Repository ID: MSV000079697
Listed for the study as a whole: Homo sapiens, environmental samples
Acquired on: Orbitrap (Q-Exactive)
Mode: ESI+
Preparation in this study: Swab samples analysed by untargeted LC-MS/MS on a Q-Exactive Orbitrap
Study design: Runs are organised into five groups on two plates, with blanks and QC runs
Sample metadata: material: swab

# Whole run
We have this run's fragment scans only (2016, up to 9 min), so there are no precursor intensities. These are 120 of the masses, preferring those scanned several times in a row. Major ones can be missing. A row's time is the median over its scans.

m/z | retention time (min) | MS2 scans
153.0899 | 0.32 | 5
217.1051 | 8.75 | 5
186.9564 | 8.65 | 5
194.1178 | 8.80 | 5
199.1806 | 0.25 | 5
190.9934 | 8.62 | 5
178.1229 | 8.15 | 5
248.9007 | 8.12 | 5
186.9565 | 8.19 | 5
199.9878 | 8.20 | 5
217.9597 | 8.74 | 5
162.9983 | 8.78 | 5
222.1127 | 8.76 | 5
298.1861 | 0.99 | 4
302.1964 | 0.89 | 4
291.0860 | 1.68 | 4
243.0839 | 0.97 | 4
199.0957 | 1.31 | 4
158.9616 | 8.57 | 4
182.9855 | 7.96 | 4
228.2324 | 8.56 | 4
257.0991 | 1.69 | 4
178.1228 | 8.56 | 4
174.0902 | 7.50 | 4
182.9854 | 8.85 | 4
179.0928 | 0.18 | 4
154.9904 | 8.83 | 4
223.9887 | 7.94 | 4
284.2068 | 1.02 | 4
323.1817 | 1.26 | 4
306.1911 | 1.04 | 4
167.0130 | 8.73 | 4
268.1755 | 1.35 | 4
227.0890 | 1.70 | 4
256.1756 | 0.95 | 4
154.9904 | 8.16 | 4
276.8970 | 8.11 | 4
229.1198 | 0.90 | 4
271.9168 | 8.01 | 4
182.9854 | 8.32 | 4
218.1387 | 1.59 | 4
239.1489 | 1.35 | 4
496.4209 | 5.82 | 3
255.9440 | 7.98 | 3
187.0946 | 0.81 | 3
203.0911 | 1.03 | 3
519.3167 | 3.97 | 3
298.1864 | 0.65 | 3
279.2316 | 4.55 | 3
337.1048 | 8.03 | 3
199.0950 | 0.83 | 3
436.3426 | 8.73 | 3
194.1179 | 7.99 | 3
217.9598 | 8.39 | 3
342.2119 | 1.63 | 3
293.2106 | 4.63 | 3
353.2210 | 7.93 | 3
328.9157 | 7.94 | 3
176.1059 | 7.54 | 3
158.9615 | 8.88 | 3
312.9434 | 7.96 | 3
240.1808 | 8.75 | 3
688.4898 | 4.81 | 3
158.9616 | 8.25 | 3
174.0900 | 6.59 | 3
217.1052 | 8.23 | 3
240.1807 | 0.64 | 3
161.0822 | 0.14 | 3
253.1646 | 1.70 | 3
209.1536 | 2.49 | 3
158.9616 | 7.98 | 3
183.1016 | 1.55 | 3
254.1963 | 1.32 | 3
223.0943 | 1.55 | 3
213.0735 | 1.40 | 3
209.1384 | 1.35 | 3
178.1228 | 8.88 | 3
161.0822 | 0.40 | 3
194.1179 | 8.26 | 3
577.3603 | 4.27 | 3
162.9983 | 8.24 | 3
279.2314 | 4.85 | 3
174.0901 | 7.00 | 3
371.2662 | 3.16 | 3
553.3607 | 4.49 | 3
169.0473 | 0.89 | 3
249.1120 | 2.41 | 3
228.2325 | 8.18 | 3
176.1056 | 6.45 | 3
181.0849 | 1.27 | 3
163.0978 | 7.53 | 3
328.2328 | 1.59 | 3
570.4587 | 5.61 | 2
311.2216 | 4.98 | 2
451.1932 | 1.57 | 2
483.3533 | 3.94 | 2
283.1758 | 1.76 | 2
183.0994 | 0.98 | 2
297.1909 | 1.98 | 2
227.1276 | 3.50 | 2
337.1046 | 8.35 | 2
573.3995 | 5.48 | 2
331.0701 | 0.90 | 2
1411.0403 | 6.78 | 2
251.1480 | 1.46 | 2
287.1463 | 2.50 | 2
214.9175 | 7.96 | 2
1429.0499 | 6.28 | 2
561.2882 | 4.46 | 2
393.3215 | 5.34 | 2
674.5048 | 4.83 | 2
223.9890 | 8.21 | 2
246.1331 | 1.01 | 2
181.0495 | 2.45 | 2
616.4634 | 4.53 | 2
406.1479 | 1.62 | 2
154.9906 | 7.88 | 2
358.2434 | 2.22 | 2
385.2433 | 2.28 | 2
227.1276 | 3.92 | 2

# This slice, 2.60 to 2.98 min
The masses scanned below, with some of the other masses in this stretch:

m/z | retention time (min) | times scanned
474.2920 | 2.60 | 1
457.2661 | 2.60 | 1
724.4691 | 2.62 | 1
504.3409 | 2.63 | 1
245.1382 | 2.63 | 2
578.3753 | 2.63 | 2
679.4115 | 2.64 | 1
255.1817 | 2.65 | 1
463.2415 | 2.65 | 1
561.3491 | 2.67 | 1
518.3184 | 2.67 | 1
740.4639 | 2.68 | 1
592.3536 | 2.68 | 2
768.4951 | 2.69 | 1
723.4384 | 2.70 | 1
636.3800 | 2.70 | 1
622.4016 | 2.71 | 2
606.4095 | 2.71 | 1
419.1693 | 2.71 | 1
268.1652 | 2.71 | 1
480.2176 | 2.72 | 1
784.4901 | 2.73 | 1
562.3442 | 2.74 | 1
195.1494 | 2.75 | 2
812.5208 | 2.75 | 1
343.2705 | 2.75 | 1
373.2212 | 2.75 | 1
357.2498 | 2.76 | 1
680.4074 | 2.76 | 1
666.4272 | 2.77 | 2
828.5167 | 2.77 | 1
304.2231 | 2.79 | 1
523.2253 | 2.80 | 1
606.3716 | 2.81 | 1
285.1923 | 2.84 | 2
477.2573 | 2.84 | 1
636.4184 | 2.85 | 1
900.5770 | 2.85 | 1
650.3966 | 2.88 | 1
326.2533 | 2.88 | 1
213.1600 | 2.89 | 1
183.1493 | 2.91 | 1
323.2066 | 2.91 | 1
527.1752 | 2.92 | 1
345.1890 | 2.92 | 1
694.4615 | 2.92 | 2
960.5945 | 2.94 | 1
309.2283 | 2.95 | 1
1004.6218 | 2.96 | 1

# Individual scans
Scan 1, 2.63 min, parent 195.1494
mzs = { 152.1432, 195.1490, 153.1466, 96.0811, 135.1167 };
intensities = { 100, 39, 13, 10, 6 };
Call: Best ion formula, uncertain: C11H19N2O+. This ion alone may not settle the call.
Peak assignments: 96.0811 C6H10N+ (C5H9NO lost) | 135.1167 C10H15+ (CH4N2O lost) | 152.1432 C10H18N+ (HNCO lost) | 195.1490 C11H19N2O+ (precursor)

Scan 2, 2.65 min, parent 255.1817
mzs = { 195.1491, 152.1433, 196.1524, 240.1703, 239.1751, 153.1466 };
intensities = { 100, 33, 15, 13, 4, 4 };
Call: Formula candidates: C12H23N4O2+ 0.70. Under C12H23N4O2+: peaks explained: 195.1491 C11H19N2O+, 152.1433 C10H18N+. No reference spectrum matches.

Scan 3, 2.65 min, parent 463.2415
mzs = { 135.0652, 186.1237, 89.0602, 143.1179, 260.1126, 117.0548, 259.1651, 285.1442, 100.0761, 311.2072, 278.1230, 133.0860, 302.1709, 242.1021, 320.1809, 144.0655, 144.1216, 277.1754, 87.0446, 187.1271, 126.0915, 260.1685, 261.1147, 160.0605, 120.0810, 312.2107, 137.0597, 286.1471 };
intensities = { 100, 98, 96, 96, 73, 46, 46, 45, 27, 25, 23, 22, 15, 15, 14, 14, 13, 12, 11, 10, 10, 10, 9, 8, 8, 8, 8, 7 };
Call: Low-mass fragments fit 144.0655 C6H10NO3+, 126.0915 C7H12NO+, 120.0810 C8H10N+, 117.0548 C5H9O3+, 100.0761 C5H10NO+, 89.0602 C4H9O2+, 87.0446 C4H7O2+. Possible markers: 89.0602 (polyethylene glycol unit). Formula: undetermined. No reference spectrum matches.

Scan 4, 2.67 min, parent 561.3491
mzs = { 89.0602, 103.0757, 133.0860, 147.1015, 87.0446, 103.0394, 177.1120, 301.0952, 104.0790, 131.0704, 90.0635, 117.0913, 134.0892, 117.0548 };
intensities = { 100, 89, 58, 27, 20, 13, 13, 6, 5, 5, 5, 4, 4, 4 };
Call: Tentatively COCCOCCOCCOCCOCCOCCOCCOCCOCCOCCOCCOCCO (C25H52O13, [M+H]+). Class: Organooxygen compounds.
Peak assignments: 87.0446 C4H7O2+ | 89.0602 C4H9O2+ | 103.0394 C4H7O3+ | 103.0757 C5H11O2+ | 117.0913 C6H13O2+ | 147.1015 C7H15O3+
Candidates for C25H52O13 [M+H]+, with the chance of each: COCCOCCOCCOCCOCCOCCOCCOCCOCCOCCOCCOCCO 64% | something else 36%

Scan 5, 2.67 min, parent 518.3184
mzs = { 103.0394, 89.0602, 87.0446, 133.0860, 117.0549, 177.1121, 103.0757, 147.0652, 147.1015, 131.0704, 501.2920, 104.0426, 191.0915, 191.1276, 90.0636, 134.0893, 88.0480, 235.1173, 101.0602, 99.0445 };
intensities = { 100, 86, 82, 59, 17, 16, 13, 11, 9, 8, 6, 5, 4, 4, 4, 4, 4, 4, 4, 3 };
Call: Likely formula C22H44O12 ([M+NH4]+, ion C22H48NO12+). Class: Carboxylic acids and derivatives.
Peak assignments: 87.0446 C4H7O2+ | 89.0602 C4H9O2+ | 103.0394 C4H7O3+ | 103.0757 C5H11O2+ | 117.0549 C5H9O3+ | 147.0652 C6H11O4+ | 147.1015 C7H15O3+ | 191.0915 C8H15O5+ | 191.1276 C9H19O4+ | 501.2920 C22H45O12+ (NH3 lost)
Candidates for C22H44O12 [M+NH4]+, with the chance of each: CCOC(=O)COCCOCCOCCOCCOCCOCCOCCOCCOCCO (in silico) 20% | COC(=O)CCOCCOCCOCCOCCOCCOCCOCCOCCOCCO 3% | something else 77%

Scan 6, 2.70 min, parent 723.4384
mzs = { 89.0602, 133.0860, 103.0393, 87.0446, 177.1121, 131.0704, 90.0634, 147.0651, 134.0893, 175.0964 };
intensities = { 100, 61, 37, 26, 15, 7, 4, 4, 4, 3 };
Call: HO-PEG16-OH, OCCOCCOCCOCCOCCOCCOCCOCCOCCOCCOCCOCCOCCOCCOCCOCCO; C32H66O17, [M+H]+. No standard was run. Class: Organooxygen compounds.
Peak assignments: 87.0446 C4H7O2+ | 89.0602 C4H9O2+ | 103.0393 C4H7O3+ | 147.0651 C6H11O4+
Candidates for C32H66O17 [M+H]+, with the chance of each: HO-PEG16-OH, OCCOCCOCCOCCOCCOCCOCCOCCOCCOCCOCCOCCOCCOCCOCCOCCO 92% | something else 8%

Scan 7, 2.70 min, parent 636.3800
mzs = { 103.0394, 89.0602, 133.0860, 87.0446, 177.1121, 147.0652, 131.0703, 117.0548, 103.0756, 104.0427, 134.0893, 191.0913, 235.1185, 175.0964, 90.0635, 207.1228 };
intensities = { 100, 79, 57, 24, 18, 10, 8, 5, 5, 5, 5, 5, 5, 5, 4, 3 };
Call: Likely formula C27H54O15 ([M+NH4]+, ion C27H58NO15+). Class: Carboxylic acids and derivatives.
Peak assignments: 87.0446 C4H7O2+ | 89.0602 C4H9O2+ | 103.0394 C4H7O3+ | 103.0756 C5H11O2+ | 117.0548 C5H9O3+ | 147.0652 C6H11O4+ | 175.0964 C8H15O4+ | 191.0913 C8H15O5+ | 235.1185 C10H19O6+
Candidates for C27H54O15 [M+NH4]+, with the chance of each: COC(=O)COCCOCCOCCOCCOCCOCCOCCOCCOCCOCCOCCOCCO 43% | O=C(O)CCOCCOCCOCCOCCOCCOCCOCCOCCOCCOCCOCCOCCO 13% | something else 44%

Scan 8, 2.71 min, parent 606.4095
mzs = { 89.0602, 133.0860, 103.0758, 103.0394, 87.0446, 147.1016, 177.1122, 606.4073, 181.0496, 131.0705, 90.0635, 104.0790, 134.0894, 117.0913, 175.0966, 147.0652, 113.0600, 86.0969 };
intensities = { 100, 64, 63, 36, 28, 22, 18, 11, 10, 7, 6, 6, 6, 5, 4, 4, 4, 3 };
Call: Likely formula C27H56O13 ([M+NH4]+, ion C27H60NO13+). Class: Organooxygen compounds.
Peak assignments: 87.0446 C4H7O2+ | 89.0602 C4H9O2+ | 103.0394 C4H7O3+ | 103.0758 C5H11O2+ | 117.0913 C6H13O2+ | 147.0652 C6H11O4+ | 147.1016 C7H15O3+ | 175.0966 C8H15O4+ | 181.0496 C9H9O4+ | 606.4073 C27H60NO13+ (precursor)
Candidates for C27H56O13 [M+NH4]+, with the chance of each: CCOCCOCCOCCOCCOCCOCCOCCOCCOCCOCCOCCOCCOC 40% | CCCOCCOCCOCCOCCOCCOCCOCCOCCOCCOCCOCCOCCO 6% | something else 54%

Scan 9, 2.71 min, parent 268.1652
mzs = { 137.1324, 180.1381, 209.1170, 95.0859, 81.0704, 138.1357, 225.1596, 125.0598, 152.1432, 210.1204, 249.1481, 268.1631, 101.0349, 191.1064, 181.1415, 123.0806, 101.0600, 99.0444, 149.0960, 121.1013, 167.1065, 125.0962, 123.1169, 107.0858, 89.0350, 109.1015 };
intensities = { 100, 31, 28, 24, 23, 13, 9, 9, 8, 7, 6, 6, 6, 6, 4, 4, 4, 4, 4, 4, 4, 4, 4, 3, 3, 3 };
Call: Precursor ion composition C13H22N3O3+; no structure assigned.
Peak assignments: 81.0704 C6H9+ | 95.0859 C7H11+ | 99.0444 C5H7O2+ | 101.0349 C3H5N2O2+ | 101.0600 C5H9O2+ | 123.0806 C8H11O+ | 125.0598 C7H9O2+ | 137.1324 C10H17+ | 149.0960 C10H13O+ | 152.1432 C10H18N+ | 180.1381 C11H18NO+ (C2H4N2O2 lost) | 191.1064 C12H15O2+ (CH7N3O lost) | 209.1170 C12H17O3+ (CH5N3 lost) | 225.1596 C12H21N2O2+ (HNCO lost) | 268.1631 C13H22N3O3+ (precursor)

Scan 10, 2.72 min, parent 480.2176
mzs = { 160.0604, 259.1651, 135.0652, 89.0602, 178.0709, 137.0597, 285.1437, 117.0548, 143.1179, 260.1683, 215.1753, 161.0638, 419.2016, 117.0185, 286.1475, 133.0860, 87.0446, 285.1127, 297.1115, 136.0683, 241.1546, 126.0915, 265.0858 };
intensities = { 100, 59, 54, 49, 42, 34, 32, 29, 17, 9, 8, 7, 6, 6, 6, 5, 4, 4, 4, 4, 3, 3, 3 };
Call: Low-mass fragments fit 117.0548 C5H9O3+, 89.0602 C4H9O2+. Possible markers: 89.0602 (polyethylene glycol unit). Formula: undetermined. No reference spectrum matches.

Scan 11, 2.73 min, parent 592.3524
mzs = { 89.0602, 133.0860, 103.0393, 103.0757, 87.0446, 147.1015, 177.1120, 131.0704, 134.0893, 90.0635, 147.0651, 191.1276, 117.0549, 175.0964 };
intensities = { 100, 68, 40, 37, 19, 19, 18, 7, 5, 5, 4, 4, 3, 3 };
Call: Likely formula C25H50O14 ([M+NH4]+, ion C25H54NO14+). Class: Carboxylic acids and derivatives.
Peak assignments: 87.0446 C4H7O2+ | 89.0602 C4H9O2+ | 103.0393 C4H7O3+ | 103.0757 C5H11O2+ | 147.0651 C6H11O4+ | 147.1015 C7H15O3+
Candidates for C25H50O14 [M+NH4]+, with the chance of each: COC(=O)COCCOCCOCCOCCOCCOCCOCCOCCOCCOCCOCCO 18% | something else 82%

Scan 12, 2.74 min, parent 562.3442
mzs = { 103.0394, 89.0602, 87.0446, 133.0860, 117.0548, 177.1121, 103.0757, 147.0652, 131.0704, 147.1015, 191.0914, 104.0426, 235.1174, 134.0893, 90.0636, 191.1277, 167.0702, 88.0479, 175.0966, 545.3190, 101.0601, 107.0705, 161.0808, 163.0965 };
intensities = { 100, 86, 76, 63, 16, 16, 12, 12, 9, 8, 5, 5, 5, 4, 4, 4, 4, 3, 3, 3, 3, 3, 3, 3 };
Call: Likely formula C24H48O13 ([M+NH4]+, ion C24H52NO13+). Class: Carboxylic acids and derivatives.
Peak assignments: 87.0446 C4H7O2+ | 89.0602 C4H9O2+ | 103.0394 C4H7O3+ | 103.0757 C5H11O2+ | 117.0548 C5H9O3+ | 147.0652 C6H11O4+ | 147.1015 C7H15O3+ | 191.0914 C8H15O5+ | 235.1174 C10H19O6+
Candidates for C24H48O13 [M+NH4]+, with the chance of each: CCOC(=O)COCCOCCOCCOCCOCCOCCOCCOCCOCCOCCO (in silico) 19% | COC(=O)CCOCCOCCOCCOCCOCCOCCOCCOCCOCCOCCO 3% | something else 78%

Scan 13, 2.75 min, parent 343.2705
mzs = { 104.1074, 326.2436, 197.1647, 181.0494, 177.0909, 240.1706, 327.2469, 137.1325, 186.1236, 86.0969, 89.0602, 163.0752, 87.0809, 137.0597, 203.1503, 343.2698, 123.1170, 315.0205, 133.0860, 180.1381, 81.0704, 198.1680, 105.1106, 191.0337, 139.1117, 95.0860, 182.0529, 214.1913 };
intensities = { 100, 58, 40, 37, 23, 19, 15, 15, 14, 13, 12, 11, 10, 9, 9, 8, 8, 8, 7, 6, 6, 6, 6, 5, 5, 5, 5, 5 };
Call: Formula only (level 4): C17H34N4O3, [M+H]+.
Peak assignments: 81.0704 C6H9+ | 86.0969 C5H12N+ | 87.0809 C5H11O+ | 95.0860 C7H11+ | 104.1074 C5H14NO+ | 123.1170 C9H15+ | 137.0597 C8H9O2+ | 137.1325 C10H17+ | 139.1117 C9H15O+ | 163.0752 C10H11O2+ | 177.0909 C11H13O2+ | 180.1381 C11H18NO+ | 186.1236 C8H16N3O2+ | 197.1647 C11H21N2O+ | 203.1503 C8H19N4O2+ | 214.1913 C11H24N3O+ | 240.1706 C12H22N3O2+ | 326.2436 C17H32N3O3+ (NH3 lost) | 343.2698 C17H35N4O3+ (precursor)

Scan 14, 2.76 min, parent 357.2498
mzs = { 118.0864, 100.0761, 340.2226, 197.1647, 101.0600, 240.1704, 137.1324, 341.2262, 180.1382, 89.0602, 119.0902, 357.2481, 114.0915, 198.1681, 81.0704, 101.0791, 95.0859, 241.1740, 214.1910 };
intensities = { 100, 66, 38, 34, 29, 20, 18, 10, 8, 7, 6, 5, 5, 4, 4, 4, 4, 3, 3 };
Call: Likely formula C17H32N4O4 ([M+H]+, ion C17H33N4O4+).
Peak assignments: 81.0704 C6H9+ | 95.0859 C7H11+ | 100.0761 C5H10NO+ | 101.0600 C5H9O2+ | 114.0915 C6H12NO+ | 118.0864 C5H12NO2+ | 137.1324 C10H17+ | 180.1382 C11H18NO+ | 197.1647 C11H21N2O+ | 240.1704 C12H22N3O2+ | 340.2226 C17H30N3O4+ (NH3 lost) | 357.2481 C17H33N4O4+ (precursor)

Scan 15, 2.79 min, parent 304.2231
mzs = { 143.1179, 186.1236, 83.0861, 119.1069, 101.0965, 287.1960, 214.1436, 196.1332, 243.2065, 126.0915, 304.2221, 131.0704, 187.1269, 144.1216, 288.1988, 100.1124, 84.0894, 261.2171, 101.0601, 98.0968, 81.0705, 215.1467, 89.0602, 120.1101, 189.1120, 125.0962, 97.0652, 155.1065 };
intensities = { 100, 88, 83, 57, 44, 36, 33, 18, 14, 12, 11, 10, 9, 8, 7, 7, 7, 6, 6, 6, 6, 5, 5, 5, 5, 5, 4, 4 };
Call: Likely formula C14H29N3O4 ([M+H]+, ion C14H30N3O4+).
Peak assignments: 81.0705 C6H9+ | 83.0861 C6H11+ | 97.0652 C6H9O+ | 98.0968 C6H12N+ | 100.1124 C6H14N+ | 101.0601 C5H9O2+ | 101.0965 C6H13O+ | 119.1069 C6H15O2+ | 125.0962 C8H13O+ | 126.0915 C7H12NO+ | 143.1179 C7H15N2O+ | 155.1065 C9H15O2+ | 186.1236 C8H16N3O2+ | 189.1120 C9H17O4+ | 196.1332 C11H18NO2+ | 214.1436 C11H20NO3+ (C3H10N2O lost) | 243.2065 C13H27N2O2+ (CH3NO2 lost) | 261.2171 C13H29N2O3+ (HNCO lost) | 287.1960 C14H27N2O4+ (NH3 lost) | 304.2221 C14H30N3O4+ (precursor)

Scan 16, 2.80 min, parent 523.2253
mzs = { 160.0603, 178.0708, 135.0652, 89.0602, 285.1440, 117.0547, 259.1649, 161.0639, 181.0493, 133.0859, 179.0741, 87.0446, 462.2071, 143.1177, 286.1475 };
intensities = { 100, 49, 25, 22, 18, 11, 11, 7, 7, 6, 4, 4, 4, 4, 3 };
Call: Low-mass fragments fit 117.0547 C5H9O3+, 89.0602 C4H9O2+. Possible markers: 89.0602 (polyethylene glycol unit). Formula candidates: C29H35N2O5S+ 0.17. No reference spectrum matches.

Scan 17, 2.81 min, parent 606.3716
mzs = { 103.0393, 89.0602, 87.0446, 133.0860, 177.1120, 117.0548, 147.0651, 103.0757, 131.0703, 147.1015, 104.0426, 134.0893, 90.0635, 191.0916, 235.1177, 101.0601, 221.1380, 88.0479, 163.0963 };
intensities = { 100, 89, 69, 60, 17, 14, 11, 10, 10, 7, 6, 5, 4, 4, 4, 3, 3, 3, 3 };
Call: Likely formula C26H52O14 ([M+NH4]+, ion C26H56NO14+).
Peak assignments: 87.0446 C4H7O2+ | 89.0602 C4H9O2+ | 103.0393 C4H7O3+ | 103.0757 C5H11O2+ | 117.0548 C5H9O3+ | 147.0651 C6H11O4+ | 147.1015 C7H15O3+
Candidates for C26H52O14 [M+NH4]+, with the chance of each: CCOC(=O)COCCOCCOCCOCCOCCOCCOCCOCCOCCOCCOCCO (in silico) 11% | COC(=O)CCOCCOCCOCCOCCOCCOCCOCCOCCOCCOCCOCCO 6% | something else 83%

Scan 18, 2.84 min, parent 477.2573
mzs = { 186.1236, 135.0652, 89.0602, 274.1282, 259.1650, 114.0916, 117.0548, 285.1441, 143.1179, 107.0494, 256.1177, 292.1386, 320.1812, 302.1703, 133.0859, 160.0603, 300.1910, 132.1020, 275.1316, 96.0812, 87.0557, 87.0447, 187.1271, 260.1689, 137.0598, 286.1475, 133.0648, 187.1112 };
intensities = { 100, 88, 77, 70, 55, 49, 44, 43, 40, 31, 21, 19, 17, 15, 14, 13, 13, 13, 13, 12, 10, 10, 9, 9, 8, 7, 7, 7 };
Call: Low-mass fragments fit 117.0548 C5H9O3+, 114.0916 C6H12NO+, 107.0494 C7H7O+, 96.0812 C6H10N+, 89.0602 C4H9O2+, 87.0557 C3H7N2O+, 87.0447 C4H7O2+. Possible markers: 89.0602 (polyethylene glycol unit). Formula: undetermined. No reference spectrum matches.

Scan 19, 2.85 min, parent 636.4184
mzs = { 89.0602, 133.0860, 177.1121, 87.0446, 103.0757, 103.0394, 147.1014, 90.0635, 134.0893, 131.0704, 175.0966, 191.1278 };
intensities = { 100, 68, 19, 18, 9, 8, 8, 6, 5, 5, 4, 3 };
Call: Likely formula C28H58O14 ([M+NH4]+, ion C28H62NO14+). Class: Organooxygen compounds.
Peak assignments: 87.0446 C4H7O2+ | 89.0602 C4H9O2+ | 103.0394 C4H7O3+ | 103.0757 C5H11O2+ | 147.1014 C7H15O3+
Candidates for C28H58O14 [M+NH4]+, with the chance of each: CCOCCOCCOCCOCCOCCOCCOCCOCCOCCOCCOCCOCCOCCO 19% | OCCOCCOCCOCCOCCOCCOCCCCOCCOCCOCCOCCOCCOCCO (in silico) 13% | something else 68%

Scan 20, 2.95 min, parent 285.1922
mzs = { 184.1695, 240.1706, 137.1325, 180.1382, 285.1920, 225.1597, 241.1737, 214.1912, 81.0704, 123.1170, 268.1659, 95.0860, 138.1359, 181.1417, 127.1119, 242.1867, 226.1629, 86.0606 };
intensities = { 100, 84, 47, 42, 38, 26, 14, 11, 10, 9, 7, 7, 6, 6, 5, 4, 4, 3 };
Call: C13H25N4O3+ fits the precursor's mass; [M+H]+ of C13H24N4O3. Structure not assigned.
Peak assignments: 81.0704 C6H9+ | 95.0860 C7H11+ | 123.1170 C9H15+ | 127.1119 C8H15O+ | 137.1325 C10H17+ | 180.1382 C11H18NO+ | 184.1695 C11H22NO+ | 214.1912 C11H24N3O+ (C2HNO2 lost) | 225.1597 C12H21N2O2+ (CH4N2O lost) | 240.1706 C12H22N3O2+ (CH3NO lost) | 242.1867 C12H24N3O2+ (HNCO lost) | 268.1659 C13H22N3O3+ (NH3 lost) | 285.1920 C13H25N4O3+ (precursor)

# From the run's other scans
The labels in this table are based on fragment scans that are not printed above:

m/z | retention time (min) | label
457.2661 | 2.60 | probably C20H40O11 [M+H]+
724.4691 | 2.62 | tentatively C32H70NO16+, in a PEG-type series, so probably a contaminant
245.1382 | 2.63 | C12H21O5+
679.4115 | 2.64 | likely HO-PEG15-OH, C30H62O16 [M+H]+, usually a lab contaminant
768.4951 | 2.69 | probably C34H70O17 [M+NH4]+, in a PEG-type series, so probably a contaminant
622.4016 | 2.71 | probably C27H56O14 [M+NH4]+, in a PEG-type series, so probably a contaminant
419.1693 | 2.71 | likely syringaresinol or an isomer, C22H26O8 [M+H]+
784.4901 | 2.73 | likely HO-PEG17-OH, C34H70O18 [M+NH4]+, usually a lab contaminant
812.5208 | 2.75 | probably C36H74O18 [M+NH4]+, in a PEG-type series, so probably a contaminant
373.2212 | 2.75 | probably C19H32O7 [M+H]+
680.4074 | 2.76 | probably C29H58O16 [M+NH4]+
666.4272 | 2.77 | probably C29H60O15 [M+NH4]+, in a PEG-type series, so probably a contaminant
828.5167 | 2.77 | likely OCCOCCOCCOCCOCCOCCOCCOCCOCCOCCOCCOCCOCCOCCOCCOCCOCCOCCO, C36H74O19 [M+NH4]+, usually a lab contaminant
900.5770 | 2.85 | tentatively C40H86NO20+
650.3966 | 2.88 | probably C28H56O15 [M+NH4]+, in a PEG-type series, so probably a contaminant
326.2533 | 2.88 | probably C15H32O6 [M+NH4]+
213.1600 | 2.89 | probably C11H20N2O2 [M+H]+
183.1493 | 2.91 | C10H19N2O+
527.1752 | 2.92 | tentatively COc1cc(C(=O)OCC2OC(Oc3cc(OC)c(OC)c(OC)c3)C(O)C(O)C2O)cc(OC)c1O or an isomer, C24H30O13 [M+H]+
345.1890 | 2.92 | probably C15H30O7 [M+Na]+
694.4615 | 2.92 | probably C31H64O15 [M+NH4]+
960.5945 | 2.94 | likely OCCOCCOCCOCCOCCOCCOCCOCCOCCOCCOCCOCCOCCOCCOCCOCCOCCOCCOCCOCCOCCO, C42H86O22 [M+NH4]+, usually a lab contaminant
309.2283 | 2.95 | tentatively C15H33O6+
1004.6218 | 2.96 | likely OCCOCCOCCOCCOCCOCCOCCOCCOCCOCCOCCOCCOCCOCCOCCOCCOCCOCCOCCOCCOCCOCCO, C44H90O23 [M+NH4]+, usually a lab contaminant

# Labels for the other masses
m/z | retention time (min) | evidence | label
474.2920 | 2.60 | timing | probably [M+NH4]+ of the molecule that gives 457.2661 (C20H40O11)
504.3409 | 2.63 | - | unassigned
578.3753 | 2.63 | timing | probably [M+NH4]+ of the molecule that gives 561.3491 (tentatively COCCOCCOCCOCCOCCOCCOCCOCCOCCOCCOCCOCCO), usually a lab contaminant
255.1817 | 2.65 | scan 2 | unassigned
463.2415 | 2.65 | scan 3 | unassigned
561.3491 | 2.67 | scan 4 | tentatively COCCOCCOCCOCCOCCOCCOCCOCCOCCOCCOCCOCCO, C25H52O13 [M+H]+, usually a lab contaminant
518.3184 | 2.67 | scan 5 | probably C22H44O12 [M+NH4]+, in a PEG-type series, so probably a contaminant
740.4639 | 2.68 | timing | probably [M+NH4]+ of the molecule that gives 723.4384 (HO-PEG16-OH), usually a lab contaminant
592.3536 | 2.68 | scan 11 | probably C25H50O14 [M+NH4]+
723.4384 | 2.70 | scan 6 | HO-PEG16-OH, C32H66O17 [M+H]+, usually a lab contaminant
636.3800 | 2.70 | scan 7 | probably C27H54O15 [M+NH4]+
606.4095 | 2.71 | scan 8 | probably C27H56O13 [M+NH4]+, in a PEG-type series, so probably a contaminant
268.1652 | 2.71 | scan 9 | C13H22N3O3+
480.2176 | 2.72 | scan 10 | unassigned
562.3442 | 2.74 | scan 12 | probably C24H48O13 [M+NH4]+, in a PEG-type series, so probably a contaminant
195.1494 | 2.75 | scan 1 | tentatively C11H19N2O+
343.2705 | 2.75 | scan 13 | probably C17H34N4O3 [M+H]+
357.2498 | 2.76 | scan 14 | probably C17H32N4O4 [M+H]+
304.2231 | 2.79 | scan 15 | probably C14H29N3O4 [M+H]+
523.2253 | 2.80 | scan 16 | unassigned
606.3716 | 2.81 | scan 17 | probably C26H52O14 [M+NH4]+, in a PEG-type series, so probably a contaminant
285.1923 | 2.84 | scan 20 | probably C13H24N4O3 [M+H]+
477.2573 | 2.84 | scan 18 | unassigned
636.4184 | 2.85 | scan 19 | probably C28H58O14 [M+NH4]+, in a PEG-type series, so probably a contaminant
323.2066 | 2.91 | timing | probably [M+H]+ of the molecule that gives 345.1890 (C15H30O7)

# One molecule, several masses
- At 2.60 min, 2 masses probably come from one molecule, C20H40O11: 457.2661 [M+H]+ and 474.2920 [M+NH4]+.
- At 2.67 min, 2 masses probably come from one molecule, tentatively COCCOCCOCCOCCOCCOCCOCCOCCOCCOCCOCCOCCO (C25H52O13), usually a lab contaminant: 561.3491 [M+H]+ and 578.3753 [M+NH4]+.
- At 2.70 min, 2 masses probably come from one molecule, HO-PEG16-OH (C32H66O17), usually a lab contaminant: 723.4384 [M+H]+ and 740.4639 [M+NH4]+.
- At 2.92 min, 2 masses probably come from one molecule, C15H30O7: 345.1890 [M+Na]+ and 323.2066 [M+H]+.